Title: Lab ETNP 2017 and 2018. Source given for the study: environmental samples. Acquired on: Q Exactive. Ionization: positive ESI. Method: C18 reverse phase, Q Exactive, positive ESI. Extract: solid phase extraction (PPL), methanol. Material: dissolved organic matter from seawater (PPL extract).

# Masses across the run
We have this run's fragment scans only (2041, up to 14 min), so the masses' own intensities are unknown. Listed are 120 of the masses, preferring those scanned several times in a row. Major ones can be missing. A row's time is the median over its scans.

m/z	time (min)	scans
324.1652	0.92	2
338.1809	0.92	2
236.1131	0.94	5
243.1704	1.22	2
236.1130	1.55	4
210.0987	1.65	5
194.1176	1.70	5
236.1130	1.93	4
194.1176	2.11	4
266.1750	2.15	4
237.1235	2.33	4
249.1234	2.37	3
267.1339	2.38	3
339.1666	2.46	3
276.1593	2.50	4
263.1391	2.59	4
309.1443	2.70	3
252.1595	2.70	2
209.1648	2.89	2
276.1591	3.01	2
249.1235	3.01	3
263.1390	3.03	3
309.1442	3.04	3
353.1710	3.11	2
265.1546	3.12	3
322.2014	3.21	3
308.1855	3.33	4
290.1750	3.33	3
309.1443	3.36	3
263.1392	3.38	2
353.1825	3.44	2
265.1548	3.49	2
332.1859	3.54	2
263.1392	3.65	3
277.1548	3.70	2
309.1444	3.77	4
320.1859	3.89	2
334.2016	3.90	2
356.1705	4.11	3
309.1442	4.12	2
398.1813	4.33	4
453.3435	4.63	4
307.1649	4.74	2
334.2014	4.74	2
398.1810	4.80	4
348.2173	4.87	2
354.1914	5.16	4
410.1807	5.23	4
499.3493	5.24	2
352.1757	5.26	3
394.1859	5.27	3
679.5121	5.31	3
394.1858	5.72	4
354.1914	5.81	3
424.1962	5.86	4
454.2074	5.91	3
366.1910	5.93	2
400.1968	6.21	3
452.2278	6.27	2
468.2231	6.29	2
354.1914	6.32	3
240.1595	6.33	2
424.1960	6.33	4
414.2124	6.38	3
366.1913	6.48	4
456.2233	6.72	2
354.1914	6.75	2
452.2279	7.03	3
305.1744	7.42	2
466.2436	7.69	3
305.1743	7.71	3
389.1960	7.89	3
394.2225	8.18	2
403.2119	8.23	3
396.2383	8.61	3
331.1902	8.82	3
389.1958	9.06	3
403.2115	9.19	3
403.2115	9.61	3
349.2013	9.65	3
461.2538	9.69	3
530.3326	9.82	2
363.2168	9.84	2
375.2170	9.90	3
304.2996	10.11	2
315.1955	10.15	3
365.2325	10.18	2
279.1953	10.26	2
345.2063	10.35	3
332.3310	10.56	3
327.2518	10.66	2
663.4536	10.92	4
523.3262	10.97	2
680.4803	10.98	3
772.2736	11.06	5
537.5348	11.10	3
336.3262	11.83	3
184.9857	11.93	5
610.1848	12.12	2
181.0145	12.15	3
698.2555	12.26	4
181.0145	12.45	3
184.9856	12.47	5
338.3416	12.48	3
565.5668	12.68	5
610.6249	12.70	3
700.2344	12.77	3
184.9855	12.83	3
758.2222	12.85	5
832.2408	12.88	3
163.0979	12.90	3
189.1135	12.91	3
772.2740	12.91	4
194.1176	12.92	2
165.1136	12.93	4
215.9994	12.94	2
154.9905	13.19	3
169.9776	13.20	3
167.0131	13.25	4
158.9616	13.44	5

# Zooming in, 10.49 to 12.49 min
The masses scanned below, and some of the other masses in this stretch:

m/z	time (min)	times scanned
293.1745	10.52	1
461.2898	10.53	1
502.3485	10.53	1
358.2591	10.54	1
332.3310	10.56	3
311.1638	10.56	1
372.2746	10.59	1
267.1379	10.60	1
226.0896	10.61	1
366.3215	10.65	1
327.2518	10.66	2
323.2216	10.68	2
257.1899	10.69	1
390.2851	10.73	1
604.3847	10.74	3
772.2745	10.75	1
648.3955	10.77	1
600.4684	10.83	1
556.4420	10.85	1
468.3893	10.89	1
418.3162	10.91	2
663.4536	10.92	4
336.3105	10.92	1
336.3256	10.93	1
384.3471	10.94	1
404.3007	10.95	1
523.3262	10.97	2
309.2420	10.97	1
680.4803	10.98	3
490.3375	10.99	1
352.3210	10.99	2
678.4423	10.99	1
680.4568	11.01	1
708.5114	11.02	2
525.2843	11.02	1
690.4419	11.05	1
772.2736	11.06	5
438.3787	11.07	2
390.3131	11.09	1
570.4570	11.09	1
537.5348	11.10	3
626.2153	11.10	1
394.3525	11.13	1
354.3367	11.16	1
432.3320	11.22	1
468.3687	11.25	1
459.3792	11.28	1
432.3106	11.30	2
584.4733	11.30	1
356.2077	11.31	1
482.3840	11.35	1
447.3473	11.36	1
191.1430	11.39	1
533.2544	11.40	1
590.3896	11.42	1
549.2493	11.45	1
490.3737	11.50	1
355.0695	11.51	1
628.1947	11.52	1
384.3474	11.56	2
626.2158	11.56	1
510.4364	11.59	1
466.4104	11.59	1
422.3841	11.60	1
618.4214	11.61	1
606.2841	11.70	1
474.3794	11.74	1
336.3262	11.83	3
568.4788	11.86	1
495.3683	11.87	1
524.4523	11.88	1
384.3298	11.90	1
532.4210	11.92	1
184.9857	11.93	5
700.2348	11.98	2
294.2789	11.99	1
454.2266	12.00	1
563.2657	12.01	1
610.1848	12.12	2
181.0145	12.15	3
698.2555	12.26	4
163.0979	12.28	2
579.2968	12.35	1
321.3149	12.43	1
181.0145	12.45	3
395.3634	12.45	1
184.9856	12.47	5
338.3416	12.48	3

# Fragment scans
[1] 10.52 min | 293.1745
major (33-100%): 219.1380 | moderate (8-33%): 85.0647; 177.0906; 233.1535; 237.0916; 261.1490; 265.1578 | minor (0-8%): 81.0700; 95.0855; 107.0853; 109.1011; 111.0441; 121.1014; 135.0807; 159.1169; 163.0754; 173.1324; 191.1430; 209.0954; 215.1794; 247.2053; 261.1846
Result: The ion is C17H25O4+.
Annotated peaks: 81.0700 = C6H9+ | 85.0647 = C5H9O+ | 95.0855 = C7H11+ | 107.0853 = C8H11+ | 109.1011 = C8H13+ | 121.1014 = C9H13+ | 135.0807 = C9H11O+ | 159.1169 = C12H15+ | 163.0754 = C10H11O2+ | 173.1324 = C13H17+ | 177.0906 = C11H13O2+ | 191.1430 = C13H19O+ | 209.0954 = C15H13O+ | 215.1794 = C16H23+ (CH2O4 lost) | 219.1380 = C14H19O2+ (C3H6O2 lost) | 233.1535 = C15H21O2+ (C2H4O2 lost) | 261.1490 = C16H21O3+ (CH4O lost)

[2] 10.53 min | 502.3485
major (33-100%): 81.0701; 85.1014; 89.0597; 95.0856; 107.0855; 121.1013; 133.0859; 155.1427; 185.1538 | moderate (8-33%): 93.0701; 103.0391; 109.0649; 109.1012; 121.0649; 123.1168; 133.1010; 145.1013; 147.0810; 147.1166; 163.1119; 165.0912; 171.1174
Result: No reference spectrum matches. Candidate ion formulas, none certain: C25H48N3O7+ 0.30. Fragments with one fitting formula: 165.0912 C10H13O2+, 163.1119 C11H15O+, 155.1427 C10H19O+, 147.1166 C11H15+, 145.1013 C11H13+, 133.1010 C10H13+, 133.0859 C6H13O3+, 123.1168 C9H15+, 121.1013 C9H13+, 121.0649 C8H9O+, 109.1012 C8H13+, 109.0649 C7H9O+, 107.0855 C8H11+, 103.0391 C4H7O3+, 95.0856 C7H11+, 93.0701 C7H9+, 89.0597 C4H9O2+, 85.1014 C6H13+, 81.0701 C6H9+. Often a marker: 133.0859 (polyethylene glycol unit), 89.0597 (polyethylene glycol unit); isomers are possible.

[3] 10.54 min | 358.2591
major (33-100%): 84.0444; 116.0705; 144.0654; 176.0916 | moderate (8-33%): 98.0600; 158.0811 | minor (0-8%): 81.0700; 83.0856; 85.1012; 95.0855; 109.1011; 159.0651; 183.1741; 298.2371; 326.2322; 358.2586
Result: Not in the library, but it fragments like aminoadipic-acid-C12:0 (CCCCCCCCCCCC(=O)NC(CCCC(=O)O)C(=O)O) offset by +14.0157 = +CH2. Likely C19H35NO5, observed as [M+H]+. Probably one more CH2 (methylated form or homolog); the site is not known.
Annotated peaks: 81.0700 = C6H9+ | 83.0856 = C6H11+ | 84.0444 = C4H6NO+ | 85.1012 = C6H13+ | 95.0855 = C7H11+ | 98.0600 = C5H8NO+ | 109.1011 = C8H13+ | 116.0705 = C5H10NO2+ | 144.0654 = C6H10NO3+ | 158.0811 = C7H12NO3+ | 159.0651 = C7H11O4+ | 176.0916 = C7H14NO4+ | 183.1741 = C12H23O+ | 298.2371 = C17H32NO3+ (C2H4O2 lost) | 326.2322 = C18H32NO4+ (CH4O lost) | 358.2586 = C19H36NO5+ (precursor)

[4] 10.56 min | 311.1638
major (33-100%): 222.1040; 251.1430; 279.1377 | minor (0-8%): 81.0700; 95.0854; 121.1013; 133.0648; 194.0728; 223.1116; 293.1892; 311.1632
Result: The ion is C20H23O3+.
Annotated peaks: 222.1040 = C16H14O+• | 223.1116 = C16H15O+ (C4H8O2 lost) | 251.1430 = C18H19O+ (C2H4O2 lost) | 279.1377 = C19H19O2+ (CH4O lost) | 311.1632 = C20H23O3+ (precursor)

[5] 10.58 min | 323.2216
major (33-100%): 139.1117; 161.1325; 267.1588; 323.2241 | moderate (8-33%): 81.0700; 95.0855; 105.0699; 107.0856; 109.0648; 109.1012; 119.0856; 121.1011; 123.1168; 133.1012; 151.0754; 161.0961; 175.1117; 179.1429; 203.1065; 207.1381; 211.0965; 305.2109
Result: The ion is C19H31O4+.
Annotated peaks: 81.0700 = C6H9+ | 95.0855 = C7H11+ | 105.0699 = C8H9+ | 107.0856 = C8H11+ | 109.0648 = C7H9O+ | 109.1012 = C8H13+ | 119.0856 = C9H11+ | 121.1011 = C9H13+ | 123.1168 = C9H15+ | 133.1012 = C10H13+ | 139.1117 = C9H15O+ | 151.0754 = C9H11O2+ | 161.0961 = C11H13O+ | 161.1325 = C12H17+ | 175.1117 = C12H15O+ | 179.1429 = C12H19O+ | 207.1381 = C13H19O2+ | 211.0965 = C11H15O4+ | 267.1588 = C15H23O4+ (C4H8 lost) | 305.2109 = C19H29O3+ (H2O lost) | 323.2241 = C19H31O4+ (precursor)

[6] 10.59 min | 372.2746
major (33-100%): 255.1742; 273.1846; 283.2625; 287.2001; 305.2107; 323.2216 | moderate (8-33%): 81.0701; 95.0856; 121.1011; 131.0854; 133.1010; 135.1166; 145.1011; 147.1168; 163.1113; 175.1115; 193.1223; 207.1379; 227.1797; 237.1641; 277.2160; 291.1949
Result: Ion C20H38NO5+, likely [M+NH4]+ of C20H34O5; structure open.
Annotated peaks: 81.0701 = C6H9+ | 95.0856 = C7H11+ | 121.1011 = C9H13+ | 131.0854 = C10H11+ | 133.1010 = C10H13+ | 135.1166 = C10H15+ | 145.1011 = C11H13+ | 147.1168 = C11H15+ | 163.1113 = C11H15O+ | 175.1115 = C12H15O+ | 193.1223 = C12H17O2+ | 227.1797 = C17H23+ | 255.1742 = C18H23O+ | 273.1846 = C18H25O2+ | 277.2160 = C18H29O2+ | 283.2625 = C18H35O2+ (C2H3NO3 lost) | 287.2001 = C19H27O2+ | 291.1949 = C18H27O3+ | 305.2107 = C19H29O3+ | 323.2216 = C19H31O4+

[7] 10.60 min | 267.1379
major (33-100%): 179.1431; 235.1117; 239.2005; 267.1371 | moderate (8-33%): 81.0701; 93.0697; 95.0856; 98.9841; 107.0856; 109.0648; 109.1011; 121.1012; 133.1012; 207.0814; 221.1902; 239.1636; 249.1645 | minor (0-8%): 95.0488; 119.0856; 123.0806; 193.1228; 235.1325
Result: Best ion formula, uncertain: C18H19O2+.

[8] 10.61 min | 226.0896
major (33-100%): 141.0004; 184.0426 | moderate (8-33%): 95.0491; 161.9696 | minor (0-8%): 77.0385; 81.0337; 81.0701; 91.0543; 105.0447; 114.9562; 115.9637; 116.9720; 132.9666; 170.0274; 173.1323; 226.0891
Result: Ion C11H16NO2S+, likely [M+H]+ of C11H15NO2S; structure open.
Structure candidates for C11H15NO2S [M+H]+, most likely first: N-pent-4-en-2-ylbenzenesulfonamide, C=CCC(C)NS(=O)(=O)c1ccccc1 (0.14) | other (0.86)
Annotated peaks: 95.0491 = C6H7O+ | 141.0004 = C6H5O2S+ (C5H11N lost) | 184.0426 = C8H10NO2S+ (C3H6 lost) | 226.0891 = C11H16NO2S+ (precursor)

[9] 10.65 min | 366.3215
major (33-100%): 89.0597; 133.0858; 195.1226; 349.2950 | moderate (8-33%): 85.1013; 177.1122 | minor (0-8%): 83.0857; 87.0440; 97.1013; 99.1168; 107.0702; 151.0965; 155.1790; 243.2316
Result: Ion C19H44NO5+, likely [M+NH4]+ of C19H40O5; structure open. Likely class: Organooxygen compounds.
Structure candidates for C19H40O5 [M+NH4]+, most likely first: 2-[2-[2-(2-undecoxyethoxy)ethoxy]ethoxy]ethanol, CCCCCCCCCCCOCCOCCOCCOCCO (0.49) | other (0.51)
Annotated peaks: 85.1013 = C6H13+ | 107.0702 = C4H11O3+ | 151.0965 = C6H15O4+ | 195.1226 = C8H19O5+ | 349.2950 = C19H41O5+ (NH3 lost)

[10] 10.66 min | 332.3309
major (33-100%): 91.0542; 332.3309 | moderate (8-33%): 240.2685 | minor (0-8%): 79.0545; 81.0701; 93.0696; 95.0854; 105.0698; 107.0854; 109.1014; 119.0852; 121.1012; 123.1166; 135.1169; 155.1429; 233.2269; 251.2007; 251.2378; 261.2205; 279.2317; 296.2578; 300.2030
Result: Benzyl-dimethyl-tetradecylammonium, CCCCCCCCCCCCCC[N+](C)(C)Cc1ccccc1 or a close isomer (C23H42N, [M]+).
Annotated peaks: 81.0701 = C6H9+ | 91.0542 = C7H7+ | 93.0696 = C7H9+ | 95.0854 = C7H11+ | 107.0854 = C8H11+ | 109.1014 = C8H13+ | 119.0852 = C9H11+ | 121.1012 = C9H13+ | 135.1169 = C10H15+ | 240.2685 = C16H34N+ (C7H8 lost) | 332.3309 = C23H42N+ (precursor)

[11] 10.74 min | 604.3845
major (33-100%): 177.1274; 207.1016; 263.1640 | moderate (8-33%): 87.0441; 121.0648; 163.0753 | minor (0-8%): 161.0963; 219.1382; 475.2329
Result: Likely Cc1cc(CCC(=O)OCCOCCOCCOC(=O)CCc2cc(C)c(O)c(C(C)(C)C)c2)cc(C(C)(C)C)c1O (C34H50O8, [M+NH4]+).
Structure candidates for C34H50O8 [M+NH4]+, most likely first: Cc1cc(CCC(=O)OCCOCCOCCOC(=O)CCc2cc(C)c(O)c(C(C)(C)C)c2)cc(C(C)(C)C)c1O (0.85) | other (0.15)
Annotated peaks: 87.0441 = C4H7O2+ | 121.0648 = C8H9O+ | 163.0753 = C10H11O2+ | 177.1274 = C12H17O+ | 207.1016 = C12H15O3+ | 219.1382 = C14H19O2+ | 263.1640 = C16H23O3+

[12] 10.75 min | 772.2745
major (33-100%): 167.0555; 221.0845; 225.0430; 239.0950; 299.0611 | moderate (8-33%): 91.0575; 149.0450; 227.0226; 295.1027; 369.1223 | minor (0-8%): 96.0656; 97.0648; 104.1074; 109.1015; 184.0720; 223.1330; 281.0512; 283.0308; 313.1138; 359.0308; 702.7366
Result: Likely siloxane background ion.

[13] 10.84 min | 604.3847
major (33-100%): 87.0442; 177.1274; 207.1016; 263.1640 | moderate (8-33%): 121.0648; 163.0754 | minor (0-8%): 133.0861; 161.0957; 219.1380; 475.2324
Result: Likely Cc1cc(CCC(=O)OCCOCCOCCOC(=O)CCc2cc(C)c(O)c(C(C)(C)C)c2)cc(C(C)(C)C)c1O (C34H50O8, [M+NH4]+).
Structure candidates for C34H50O8 [M+NH4]+, most likely first: Cc1cc(CCC(=O)OCCOCCOCCOC(=O)CCc2cc(C)c(O)c(C(C)(C)C)c2)cc(C(C)(C)C)c1O (0.85) | other (0.15)
Annotated peaks: 87.0442 = C4H7O2+ | 121.0648 = C8H9O+ | 163.0754 = C10H11O2+ | 177.1274 = C12H17O+ | 207.1016 = C12H15O3+ | 219.1380 = C14H19O2+ | 263.1640 = C16H23O3+

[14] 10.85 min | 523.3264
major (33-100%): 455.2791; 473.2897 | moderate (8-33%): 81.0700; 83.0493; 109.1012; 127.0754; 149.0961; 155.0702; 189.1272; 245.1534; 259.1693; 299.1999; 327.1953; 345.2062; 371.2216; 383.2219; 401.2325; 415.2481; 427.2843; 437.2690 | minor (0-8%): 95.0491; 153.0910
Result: Ion C29H47O8+, likely [M+H]+ of C29H46O8; structure open.
Annotated peaks: 81.0700 = C6H9+ | 83.0493 = C5H7O+ | 95.0491 = C6H7O+ | 109.1012 = C8H13+ | 127.0754 = C7H11O2+ | 149.0961 = C10H13O+ | 153.0910 = C9H13O2+ | 155.0702 = C8H11O3+ | 189.1272 = C13H17O+ | 245.1534 = C16H21O2+ | 259.1693 = C17H23O2+ | 299.1999 = C20H27O2+ | 345.2062 = C21H29O4+ | 427.2843 = C27H39O4+ | 437.2690 = C28H37O4+ | 455.2791 = C28H39O5+ | 473.2897 = C28H41O6+

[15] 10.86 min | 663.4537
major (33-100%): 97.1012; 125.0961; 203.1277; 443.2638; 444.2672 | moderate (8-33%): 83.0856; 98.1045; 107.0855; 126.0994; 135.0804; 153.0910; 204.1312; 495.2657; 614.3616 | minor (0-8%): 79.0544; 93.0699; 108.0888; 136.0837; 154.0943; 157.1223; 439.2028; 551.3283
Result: The ion is C42H64O4P+. A better scan would help confirm this.

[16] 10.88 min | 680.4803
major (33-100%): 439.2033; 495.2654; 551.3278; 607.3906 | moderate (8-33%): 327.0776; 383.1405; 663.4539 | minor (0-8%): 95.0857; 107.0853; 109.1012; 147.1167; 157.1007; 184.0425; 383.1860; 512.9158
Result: Likely Tris(2,4-di-tert-butylphenyl)phosphate, CC(C)(C)c1ccc(OP(=O)(Oc2ccc(C(C)(C)C)cc2C(C)(C)C)Oc2ccc(C(C)(C)C)cc2C(C)(C)C)c(C(C)(C)C)c1 (C42H63O4P, [M+NH4]+).
Structure candidates for C42H63O4P [M+NH4]+, most likely first: Tris(2,4-di-tert-butylphenyl)phosphate, CC(C)(C)c1ccc(OP(=O)(Oc2ccc(C(C)(C)C)cc2C(C)(C)C)Oc2ccc(C(C)(C)C)cc2C(C)(C)C)c(C(C)(C)C)c1 (0.84) | other (0.16)
Annotated peaks: 327.0776 = C18H16O4P+ | 383.1405 = C22H24O4P+ | 439.2033 = C26H32O4P+ | 495.2654 = C30H40O4P+ | 551.3278 = C34H48O4P+ | 607.3906 = C38H56O4P+ (C4H11N lost) | 663.4539 = C42H64O4P+ (NH3 lost)

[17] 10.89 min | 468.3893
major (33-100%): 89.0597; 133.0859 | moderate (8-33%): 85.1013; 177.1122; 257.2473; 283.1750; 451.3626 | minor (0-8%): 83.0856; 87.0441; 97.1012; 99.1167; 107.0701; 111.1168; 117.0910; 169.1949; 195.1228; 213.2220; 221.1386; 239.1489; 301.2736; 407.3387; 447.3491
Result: Ion C24H54NO7+, likely [M+NH4]+ of C24H50O7; structure open.
Structure candidates for C24H50O7 [M+NH4]+, most likely first: Hexaethylene glycol monododecyl ether, CCCCCCCCCCCCOCCOCCOCCOCCOCCOCCO (0.38) | CCCCCCCCCCC(C)OCCOCCOCCOCCOCCOCCO (in silico) (0.05) | other (0.57)
Annotated peaks: 85.1013 = C6H13+ | 257.2473 = C16H33O2+ | 283.1750 = C12H27O7+ | 451.3626 = C24H51O7+ (NH3 lost)

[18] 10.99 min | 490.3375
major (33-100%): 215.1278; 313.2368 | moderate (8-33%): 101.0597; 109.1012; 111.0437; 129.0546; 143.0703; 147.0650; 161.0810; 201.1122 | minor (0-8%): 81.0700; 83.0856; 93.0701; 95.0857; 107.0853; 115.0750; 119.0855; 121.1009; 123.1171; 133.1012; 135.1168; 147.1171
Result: Ion C25H48NO8+, likely [M+NH4]+ of C25H44O8; structure open.
Annotated peaks: 81.0700 = C6H9+ | 95.0857 = C7H11+ | 101.0597 = C5H9O2+ | 107.0853 = C8H11+ | 109.1012 = C8H13+ | 111.0437 = C6H7O2+ | 119.0855 = C9H11+ | 129.0546 = C6H9O3+ | 143.0703 = C7H11O3+ | 147.0650 = C6H11O4+ | 161.0810 = C7H13O4+ | 201.1122 = C10H17O4+ | 215.1278 = C11H19O4+ | 313.2368 = C18H33O4+

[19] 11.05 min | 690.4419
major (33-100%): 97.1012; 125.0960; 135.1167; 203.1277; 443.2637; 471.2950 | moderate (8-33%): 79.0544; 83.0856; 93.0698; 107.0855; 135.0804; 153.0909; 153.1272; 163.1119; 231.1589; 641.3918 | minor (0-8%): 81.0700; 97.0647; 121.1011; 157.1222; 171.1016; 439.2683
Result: Ion C35H64NO12+, likely [M+NH4]+ of C35H60O12; structure open. Likely class: Glycerolipids.
Annotated peaks: 79.0544 = C6H7+ | 81.0700 = C6H9+ | 83.0856 = C6H11+ | 93.0698 = C7H9+ | 97.0647 = C6H9O+ | 97.1012 = C7H13+ | 107.0855 = C8H11+ | 121.1011 = C9H13+ | 125.0960 = C8H13O+ | 135.0804 = C9H11O+ | 135.1167 = C10H15+ | 153.0909 = C9H13O2+ | 153.1272 = C10H17O+ | 157.1222 = C9H17O2+ | 163.1119 = C11H15O+ | 171.1016 = C9H15O3+ | 203.1277 = C10H19O4+ | 231.1589 = C12H23O4+ | 439.2683 = C24H39O7+ | 443.2637 = C23H39O8+ | 471.2950 = C25H43O8+

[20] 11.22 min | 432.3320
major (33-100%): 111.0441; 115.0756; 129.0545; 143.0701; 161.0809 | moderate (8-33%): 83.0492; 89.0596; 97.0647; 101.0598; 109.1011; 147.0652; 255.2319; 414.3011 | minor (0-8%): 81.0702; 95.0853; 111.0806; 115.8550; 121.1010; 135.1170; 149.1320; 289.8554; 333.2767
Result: Ion C23H46NO6+, likely [M+NH4]+ of C23H42O6; structure open.
Annotated peaks: 81.0702 = C6H9+ | 83.0492 = C5H7O+ | 95.0853 = C7H11+ | 97.0647 = C6H9O+ | 101.0598 = C5H9O2+ | 109.1011 = C8H13+ | 111.0441 = C6H7O2+ | 111.0806 = C7H11O+ | 115.0756 = C6H11O2+ | 121.1010 = C9H13+ | 129.0545 = C6H9O3+ | 135.1170 = C10H15+ | 143.0701 = C7H11O3+ | 147.0652 = C6H11O4+ | 149.1320 = C11H17+ | 161.0809 = C7H13O4+ | 255.2319 = C16H31O2+

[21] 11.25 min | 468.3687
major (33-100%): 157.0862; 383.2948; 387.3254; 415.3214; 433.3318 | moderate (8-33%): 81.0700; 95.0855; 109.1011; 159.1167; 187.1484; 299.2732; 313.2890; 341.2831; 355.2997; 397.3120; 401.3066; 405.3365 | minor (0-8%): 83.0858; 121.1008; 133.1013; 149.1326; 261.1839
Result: Ion C27H50NO5+, likely [M+NH4]+ of C27H46O5; structure open.
Annotated peaks: 81.0700 = C6H9+ | 83.0858 = C6H11+ | 95.0855 = C7H11+ | 109.1011 = C8H13+ | 121.1008 = C9H13+ | 133.1013 = C10H13+ | 149.1326 = C11H17+ | 157.0862 = C8H13O3+ | 159.1167 = C12H15+ | 187.1484 = C14H19+ | 341.2831 = C24H37O+ | 355.2997 = C25H39O+ | 383.2948 = C26H39O2+ | 387.3254 = C26H43O2+ | 405.3365 = C26H45O3+ (CH5NO2 lost) | 415.3214 = C27H43O3+ (2 H2O + NH3 lost) | 433.3318 = C27H45O4+ (H2O + NH3 lost)

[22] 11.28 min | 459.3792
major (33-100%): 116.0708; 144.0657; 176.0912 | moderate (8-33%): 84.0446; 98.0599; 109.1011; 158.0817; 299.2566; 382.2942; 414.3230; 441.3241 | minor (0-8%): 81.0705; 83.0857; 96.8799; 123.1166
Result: Ion C25H51N2O5+, likely [M+NH4]+ of C25H47NO5; structure open.
Annotated peaks: 81.0705 = C6H9+ | 83.0857 = C6H11+ | 84.0446 = C4H6NO+ | 98.0599 = C5H8NO+ | 109.1011 = C8H13+ | 116.0708 = C5H10NO2+ | 123.1166 = C9H15+ | 144.0657 = C6H10NO3+ | 158.0817 = C7H12NO3+ | 176.0912 = C7H14NO4+ | 382.2942 = C22H40NO4+

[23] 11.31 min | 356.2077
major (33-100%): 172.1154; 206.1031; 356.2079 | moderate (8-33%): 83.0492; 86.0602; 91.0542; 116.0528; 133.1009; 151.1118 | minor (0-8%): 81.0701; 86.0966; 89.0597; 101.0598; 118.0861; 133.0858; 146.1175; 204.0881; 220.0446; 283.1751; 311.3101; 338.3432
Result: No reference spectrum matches. No formula scored well. Fragments with one fitting formula: 151.1118 C10H15O+, 146.1175 C7H16NO2+, 133.1009 C10H13+, 91.0542 C7H7+, 89.0597 C4H9O2+, 86.0966 C5H12N+, 86.0602 C4H8NO+, 83.0492 C5H7O+.

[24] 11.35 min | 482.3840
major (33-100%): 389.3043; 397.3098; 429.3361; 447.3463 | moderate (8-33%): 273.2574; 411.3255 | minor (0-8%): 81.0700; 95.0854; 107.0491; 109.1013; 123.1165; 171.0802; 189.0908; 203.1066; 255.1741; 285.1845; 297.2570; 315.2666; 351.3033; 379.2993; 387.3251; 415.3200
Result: Ion C28H52NO5+, likely [M+NH4]+ of C28H48O5; structure open.
Annotated peaks: 81.0700 = C6H9+ | 95.0854 = C7H11+ | 107.0491 = C7H7O+ | 109.1013 = C8H13+ | 123.1165 = C9H15+ | 171.0802 = C12H11O+ | 189.0908 = C12H13O2+ | 203.1066 = C13H15O2+ | 255.1741 = C18H23O+ | 273.2574 = C20H33+ | 379.2993 = C27H39O+ | 387.3251 = C26H43O2+ | 389.3043 = C25H41O3+ | 397.3098 = C27H41O2+ | 411.3255 = C28H43O2+ | 415.3200 = C27H43O3+ | 429.3361 = C28H45O3+ (2 H2O + NH3 lost) | 447.3463 = C28H47O4+ (H2O + NH3 lost)

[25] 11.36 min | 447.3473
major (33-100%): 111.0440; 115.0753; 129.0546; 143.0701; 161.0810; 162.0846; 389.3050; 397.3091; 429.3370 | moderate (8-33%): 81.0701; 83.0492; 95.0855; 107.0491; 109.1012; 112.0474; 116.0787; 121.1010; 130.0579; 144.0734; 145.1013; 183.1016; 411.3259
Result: Appears at about the same time as scan 24, and together they fit one molecule, C28H48O5, as [M+NH4]+ there and [M+H-H2O]+ here. The ion is then C28H47O4+.
Annotated peaks: 81.0701 = C6H9+ | 83.0492 = C5H7O+ | 95.0855 = C7H11+ | 107.0491 = C7H7O+ | 109.1012 = C8H13+ | 111.0440 = C6H7O2+ | 115.0753 = C6H11O2+ | 121.1010 = C9H13+ | 129.0546 = C6H9O3+ | 143.0701 = C7H11O3+ | 145.1013 = C11H13+ | 161.0810 = C7H13O4+ | 183.1016 = C10H15O3+ | 389.3050 = C25H41O3+ (C3H6O lost) | 397.3091 = C27H41O2+ | 411.3259 = C28H43O2+ (2 H2O lost) | 429.3370 = C28H45O3+ (H2O lost)

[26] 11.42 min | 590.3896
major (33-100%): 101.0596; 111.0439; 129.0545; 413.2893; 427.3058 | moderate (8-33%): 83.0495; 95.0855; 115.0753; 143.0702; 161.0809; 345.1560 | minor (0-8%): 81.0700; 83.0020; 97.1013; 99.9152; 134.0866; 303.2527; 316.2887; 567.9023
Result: Best ion formula, uncertain: C30H56NO10+.
Annotated peaks: 81.0700 = C6H9+ | 83.0495 = C5H7O+ | 95.0855 = C7H11+ | 97.1013 = C7H13+ | 101.0596 = C5H9O2+ | 111.0439 = C6H7O2+ | 115.0753 = C6H11O2+ | 129.0545 = C6H9O3+ | 143.0702 = C7H11O3+ | 161.0809 = C7H13O4+ | 303.2527 = C17H35O4+ | 413.2893 = C23H41O6+ | 427.3058 = C24H43O6+

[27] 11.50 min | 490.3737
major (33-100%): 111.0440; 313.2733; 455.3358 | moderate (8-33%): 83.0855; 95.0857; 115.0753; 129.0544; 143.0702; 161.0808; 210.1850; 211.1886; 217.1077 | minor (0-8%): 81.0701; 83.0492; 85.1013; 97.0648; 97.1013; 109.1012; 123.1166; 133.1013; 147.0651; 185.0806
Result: The ion is C26H52NO7+.
Annotated peaks: 83.0855 = C6H11+ | 85.1013 = C6H13+ | 95.0857 = C7H11+ | 109.1012 = C8H13+ | 111.0440 = C6H7O2+ | 115.0753 = C6H11O2+ | 123.1166 = C9H15+ | 129.0544 = C6H9O3+ | 143.0702 = C7H11O3+ | 161.0808 = C7H13O4+ | 185.0806 = C9H13O4+ | 210.1850 = C13H24NO+ | 217.1077 = C10H17O5+ | 313.2733 = C19H37O3+ | 455.3358 = C26H47O6+ (H2O + NH3 lost)

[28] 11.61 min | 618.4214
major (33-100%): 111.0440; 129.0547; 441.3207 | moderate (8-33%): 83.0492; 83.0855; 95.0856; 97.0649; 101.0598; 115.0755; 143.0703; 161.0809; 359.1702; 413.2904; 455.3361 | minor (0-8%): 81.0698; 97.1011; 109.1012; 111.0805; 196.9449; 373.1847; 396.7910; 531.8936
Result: Best ion formula, uncertain: C32H60NO10+.
Annotated peaks: 83.0492 = C5H7O+ | 83.0855 = C6H11+ | 95.0856 = C7H11+ | 97.0649 = C6H9O+ | 101.0598 = C5H9O2+ | 109.1012 = C8H13+ | 111.0440 = C6H7O2+ | 115.0755 = C6H11O2+ | 129.0547 = C6H9O3+ | 143.0703 = C7H11O3+ | 161.0809 = C7H13O4+ | 359.1702 = C17H27O8+ | 373.1847 = C18H29O8+ | 413.2904 = C23H41O6+ | 441.3207 = C25H45O6+ | 455.3361 = C26H47O6+

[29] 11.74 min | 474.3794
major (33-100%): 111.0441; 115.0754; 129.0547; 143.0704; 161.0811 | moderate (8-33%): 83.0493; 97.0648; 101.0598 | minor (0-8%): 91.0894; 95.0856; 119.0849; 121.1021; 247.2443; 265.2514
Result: The ion is C26H52NO6+.
Annotated peaks: 83.0493 = C5H7O+ | 95.0856 = C7H11+ | 97.0648 = C6H9O+ | 101.0598 = C5H9O2+ | 111.0441 = C6H7O2+ | 115.0754 = C6H11O2+ | 119.0849 = C9H11+ | 121.1021 = C9H13+ | 129.0547 = C6H9O3+ | 143.0704 = C7H11O3+ | 161.0811 = C7H13O4+

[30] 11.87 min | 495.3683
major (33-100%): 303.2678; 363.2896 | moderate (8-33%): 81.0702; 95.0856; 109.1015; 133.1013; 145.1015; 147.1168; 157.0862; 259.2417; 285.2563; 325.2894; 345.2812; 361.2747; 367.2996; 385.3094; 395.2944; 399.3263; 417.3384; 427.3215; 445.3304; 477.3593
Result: Ion C29H51O6+, likely [M+H]+ of C29H50O6; structure open.
Annotated peaks: 81.0702 = C6H9+ | 95.0856 = C7H11+ | 109.1015 = C8H13+ | 133.1013 = C10H13+ | 145.1015 = C11H13+ | 147.1168 = C11H15+ | 157.0862 = C8H13O3+ | 259.2417 = C19H31+ | 303.2678 = C21H35O+ | 361.2747 = C23H37O3+ | 363.2896 = C23H39O3+ | 367.2996 = C26H39O+ | 385.3094 = C26H41O2+ | 395.2944 = C27H39O2+ | 399.3263 = C27H43O2+ | 427.3215 = C28H43O3+ | 445.3304 = C28H45O4+

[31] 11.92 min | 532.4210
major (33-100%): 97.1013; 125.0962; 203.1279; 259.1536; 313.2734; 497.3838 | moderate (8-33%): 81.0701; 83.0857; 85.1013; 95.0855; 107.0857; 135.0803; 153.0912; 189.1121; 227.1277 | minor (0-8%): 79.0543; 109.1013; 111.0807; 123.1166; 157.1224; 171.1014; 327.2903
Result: The ion is C29H58NO7+.
Annotated peaks: 81.0701 = C6H9+ | 83.0857 = C6H11+ | 85.1013 = C6H13+ | 95.0855 = C7H11+ | 97.1013 = C7H13+ | 107.0857 = C8H11+ | 109.1013 = C8H13+ | 125.0962 = C8H13O+ | 135.0803 = C9H11O+ | 153.0912 = C9H13O2+ | 171.1014 = C9H15O3+ | 189.1121 = C9H17O4+ | 203.1279 = C10H19O4+ | 227.1277 = C12H19O4+ | 259.1536 = C13H23O5+ | 313.2734 = C19H37O3+ | 327.2903 = C20H39O3+ | 497.3838 = C29H53O6+ (H2O + NH3 lost)

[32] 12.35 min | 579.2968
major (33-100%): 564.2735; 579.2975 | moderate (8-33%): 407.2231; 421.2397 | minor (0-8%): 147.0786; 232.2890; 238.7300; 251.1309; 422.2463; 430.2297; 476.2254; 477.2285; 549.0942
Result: Ion C35H39N4O4+, likely [M+H]+ of C35H38N4O4; structure open.
Structure candidates for C35H38N4O4 [M+H]+, most likely first: CCC1=C(C)C2=NC1=CC1=C(C)C3=C(O)CC(=C4NC(=C(C)C5=NC(=C2)C(C(C)=O)=C5C)C(C)C4CCC(=O)OC)C3=N1 (0.12) | CCC(O)=C1C2=NC(=C1C)C=C1NC(=C3CC(=O)C4=C(C)C(=CC5=NC(=C2)C(C)=C5CC)N=C34)C(CCC(=O)OC)C1C (0.06) | other (0.82)
Annotated peaks: 407.2231 = C27H27N4+ | 477.2285 = C30H29N4O2+ | 564.2735 = C34H36N4O4+• | 579.2975 = C35H39N4O4+ (precursor)

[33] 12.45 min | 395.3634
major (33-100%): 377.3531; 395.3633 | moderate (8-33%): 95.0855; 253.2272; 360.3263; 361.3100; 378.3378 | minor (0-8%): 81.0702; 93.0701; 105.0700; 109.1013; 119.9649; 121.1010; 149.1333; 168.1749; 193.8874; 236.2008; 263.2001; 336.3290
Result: The ion is C24H47N2O2+.
Annotated peaks: 81.0702 = C6H9+ | 93.0701 = C7H9+ | 95.0855 = C7H11+ | 105.0700 = C8H9+ | 109.1013 = C8H13+ | 121.1010 = C9H13+ | 168.1749 = C11H22N+ | 236.2008 = C15H26NO+ | 253.2272 = C15H29N2O+ | 360.3263 = C24H42NO+ (H2O + NH3 lost) | 377.3531 = C24H45N2O+ (H2O lost) | 378.3378 = C24H44NO2+ (NH3 lost) | 395.3633 = C24H47N2O2+ (precursor)

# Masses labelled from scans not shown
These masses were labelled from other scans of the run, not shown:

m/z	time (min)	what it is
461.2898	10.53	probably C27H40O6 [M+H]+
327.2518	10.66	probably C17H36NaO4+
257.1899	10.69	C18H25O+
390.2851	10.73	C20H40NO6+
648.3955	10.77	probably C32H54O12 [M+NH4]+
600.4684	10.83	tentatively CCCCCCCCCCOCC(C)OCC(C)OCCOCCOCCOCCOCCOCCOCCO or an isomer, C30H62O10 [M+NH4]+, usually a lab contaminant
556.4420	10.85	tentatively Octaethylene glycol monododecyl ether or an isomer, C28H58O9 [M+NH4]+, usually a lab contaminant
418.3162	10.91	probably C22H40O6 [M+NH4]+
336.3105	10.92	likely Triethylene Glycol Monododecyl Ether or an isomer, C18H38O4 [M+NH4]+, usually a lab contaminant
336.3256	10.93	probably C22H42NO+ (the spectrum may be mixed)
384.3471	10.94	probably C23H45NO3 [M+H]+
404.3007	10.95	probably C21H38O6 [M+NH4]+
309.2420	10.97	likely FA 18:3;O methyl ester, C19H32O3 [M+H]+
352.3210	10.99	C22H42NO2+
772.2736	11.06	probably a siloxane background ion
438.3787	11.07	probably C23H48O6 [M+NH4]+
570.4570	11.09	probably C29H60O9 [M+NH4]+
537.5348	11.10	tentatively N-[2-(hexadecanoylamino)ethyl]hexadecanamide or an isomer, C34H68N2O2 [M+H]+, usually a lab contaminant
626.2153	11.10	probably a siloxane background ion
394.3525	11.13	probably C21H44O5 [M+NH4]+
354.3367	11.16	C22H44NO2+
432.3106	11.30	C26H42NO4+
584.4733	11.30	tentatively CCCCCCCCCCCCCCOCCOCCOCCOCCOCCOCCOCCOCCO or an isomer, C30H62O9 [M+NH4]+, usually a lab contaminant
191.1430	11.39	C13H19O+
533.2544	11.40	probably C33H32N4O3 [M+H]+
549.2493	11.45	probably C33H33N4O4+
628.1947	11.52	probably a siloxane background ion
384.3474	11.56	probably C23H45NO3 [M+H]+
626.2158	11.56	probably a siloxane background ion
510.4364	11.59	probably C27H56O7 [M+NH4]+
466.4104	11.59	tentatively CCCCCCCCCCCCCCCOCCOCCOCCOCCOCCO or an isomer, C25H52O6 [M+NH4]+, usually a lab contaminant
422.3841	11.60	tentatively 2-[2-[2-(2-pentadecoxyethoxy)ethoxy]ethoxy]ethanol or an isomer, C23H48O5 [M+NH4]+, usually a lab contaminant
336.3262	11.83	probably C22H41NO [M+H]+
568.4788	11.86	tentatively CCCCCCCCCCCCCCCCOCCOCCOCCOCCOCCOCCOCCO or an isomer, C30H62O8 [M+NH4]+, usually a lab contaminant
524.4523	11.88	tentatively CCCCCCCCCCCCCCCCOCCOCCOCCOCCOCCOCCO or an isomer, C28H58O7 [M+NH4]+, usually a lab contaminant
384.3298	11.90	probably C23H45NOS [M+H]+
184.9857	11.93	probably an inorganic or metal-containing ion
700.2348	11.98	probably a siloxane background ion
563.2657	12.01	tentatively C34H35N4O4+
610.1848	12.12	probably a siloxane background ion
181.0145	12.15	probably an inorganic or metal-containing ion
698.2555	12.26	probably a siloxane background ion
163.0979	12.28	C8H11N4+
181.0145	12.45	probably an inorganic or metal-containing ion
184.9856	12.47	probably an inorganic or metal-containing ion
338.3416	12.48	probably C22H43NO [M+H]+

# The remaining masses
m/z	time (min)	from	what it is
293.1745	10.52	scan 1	C17H25O4+
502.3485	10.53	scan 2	not assigned
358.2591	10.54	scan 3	probably C19H35NO5 [M+H]+
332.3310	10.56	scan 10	Benzyl-dimethyl-tetradecylammonium or an isomer, C23H42N [M]+, usually a lab contaminant
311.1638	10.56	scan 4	C20H23O3+
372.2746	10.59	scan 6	probably C20H34O5 [M+NH4]+
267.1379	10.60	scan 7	tentatively C18H19O2+
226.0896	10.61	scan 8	probably C11H15NO2S [M+H]+
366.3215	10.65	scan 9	probably C19H40O5 [M+NH4]+
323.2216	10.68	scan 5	C19H31O4+
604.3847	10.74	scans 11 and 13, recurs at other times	likely Cc1cc(CCC(=O)OCCOCCOCCOC(=O)CCc2cc(C)c(O)c(C(C)(C)C)c2)cc(C(C)(C)C)c1O, C34H50O8 [M+NH4]+, usually a lab contaminant (perhaps background, or a peak's tail)
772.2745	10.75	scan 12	probably a siloxane background ion
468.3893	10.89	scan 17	probably C24H50O7 [M+NH4]+, in a PEG-type series, so probably a contaminant
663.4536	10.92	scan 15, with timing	probably [M+H]+ of the molecule that gives 680.4803 (likely Tris(2,4-di-tert-butylphenyl)phosphate), usually a lab contaminant
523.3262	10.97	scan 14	probably C29H46O8 [M+H]+
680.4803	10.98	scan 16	likely Tris(2,4-di-tert-butylphenyl)phosphate, C42H63O4P [M+NH4]+, usually a lab contaminant
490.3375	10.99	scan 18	probably C25H44O8 [M+NH4]+
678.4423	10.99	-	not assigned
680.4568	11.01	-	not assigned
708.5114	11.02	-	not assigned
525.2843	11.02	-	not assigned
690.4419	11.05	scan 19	probably C35H60O12 [M+NH4]+
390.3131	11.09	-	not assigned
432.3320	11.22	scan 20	probably C23H42O6 [M+NH4]+
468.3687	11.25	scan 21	probably C27H46O5 [M+NH4]+
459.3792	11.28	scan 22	probably C25H47NO5 [M+NH4]+
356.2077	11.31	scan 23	not assigned
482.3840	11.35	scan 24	probably C28H48O5 [M+NH4]+
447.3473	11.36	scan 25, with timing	probably [M+H-H2O]+ of the molecule that gives 482.3840 (C28H48O5)
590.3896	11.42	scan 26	tentatively C30H56NO10+
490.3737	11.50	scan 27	C26H52NO7+
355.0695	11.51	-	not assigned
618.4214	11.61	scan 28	tentatively C32H60NO10+
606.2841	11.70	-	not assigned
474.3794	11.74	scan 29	C26H52NO6+
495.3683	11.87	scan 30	probably C29H50O6 [M+H]+
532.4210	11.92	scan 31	C29H58NO7+
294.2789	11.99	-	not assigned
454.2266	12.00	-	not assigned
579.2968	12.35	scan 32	probably C35H38N4O4 [M+H]+
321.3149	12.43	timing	probably [M+H-NH3]+ of the molecule that gives 338.3416 (C22H43NO)
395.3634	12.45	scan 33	C24H47N2O2+

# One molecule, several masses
- At 10.98 min, 2 masses probably come from one molecule, likely Tris(2,4-di-tert-butylphenyl)phosphate (C42H63O4P), usually a lab contaminant: 680.4803 [M+NH4]+ and 663.4536 [M+H]+.
- At 11.35 min, 2 masses probably come from one molecule, C28H48O5: 482.3840 [M+NH4]+ and 447.3473 [M+H-H2O]+.
- At 12.48 min, 2 masses probably come from one molecule, C22H43NO: 338.3416 [M+H]+ and 321.3149 [M+H-NH3]+.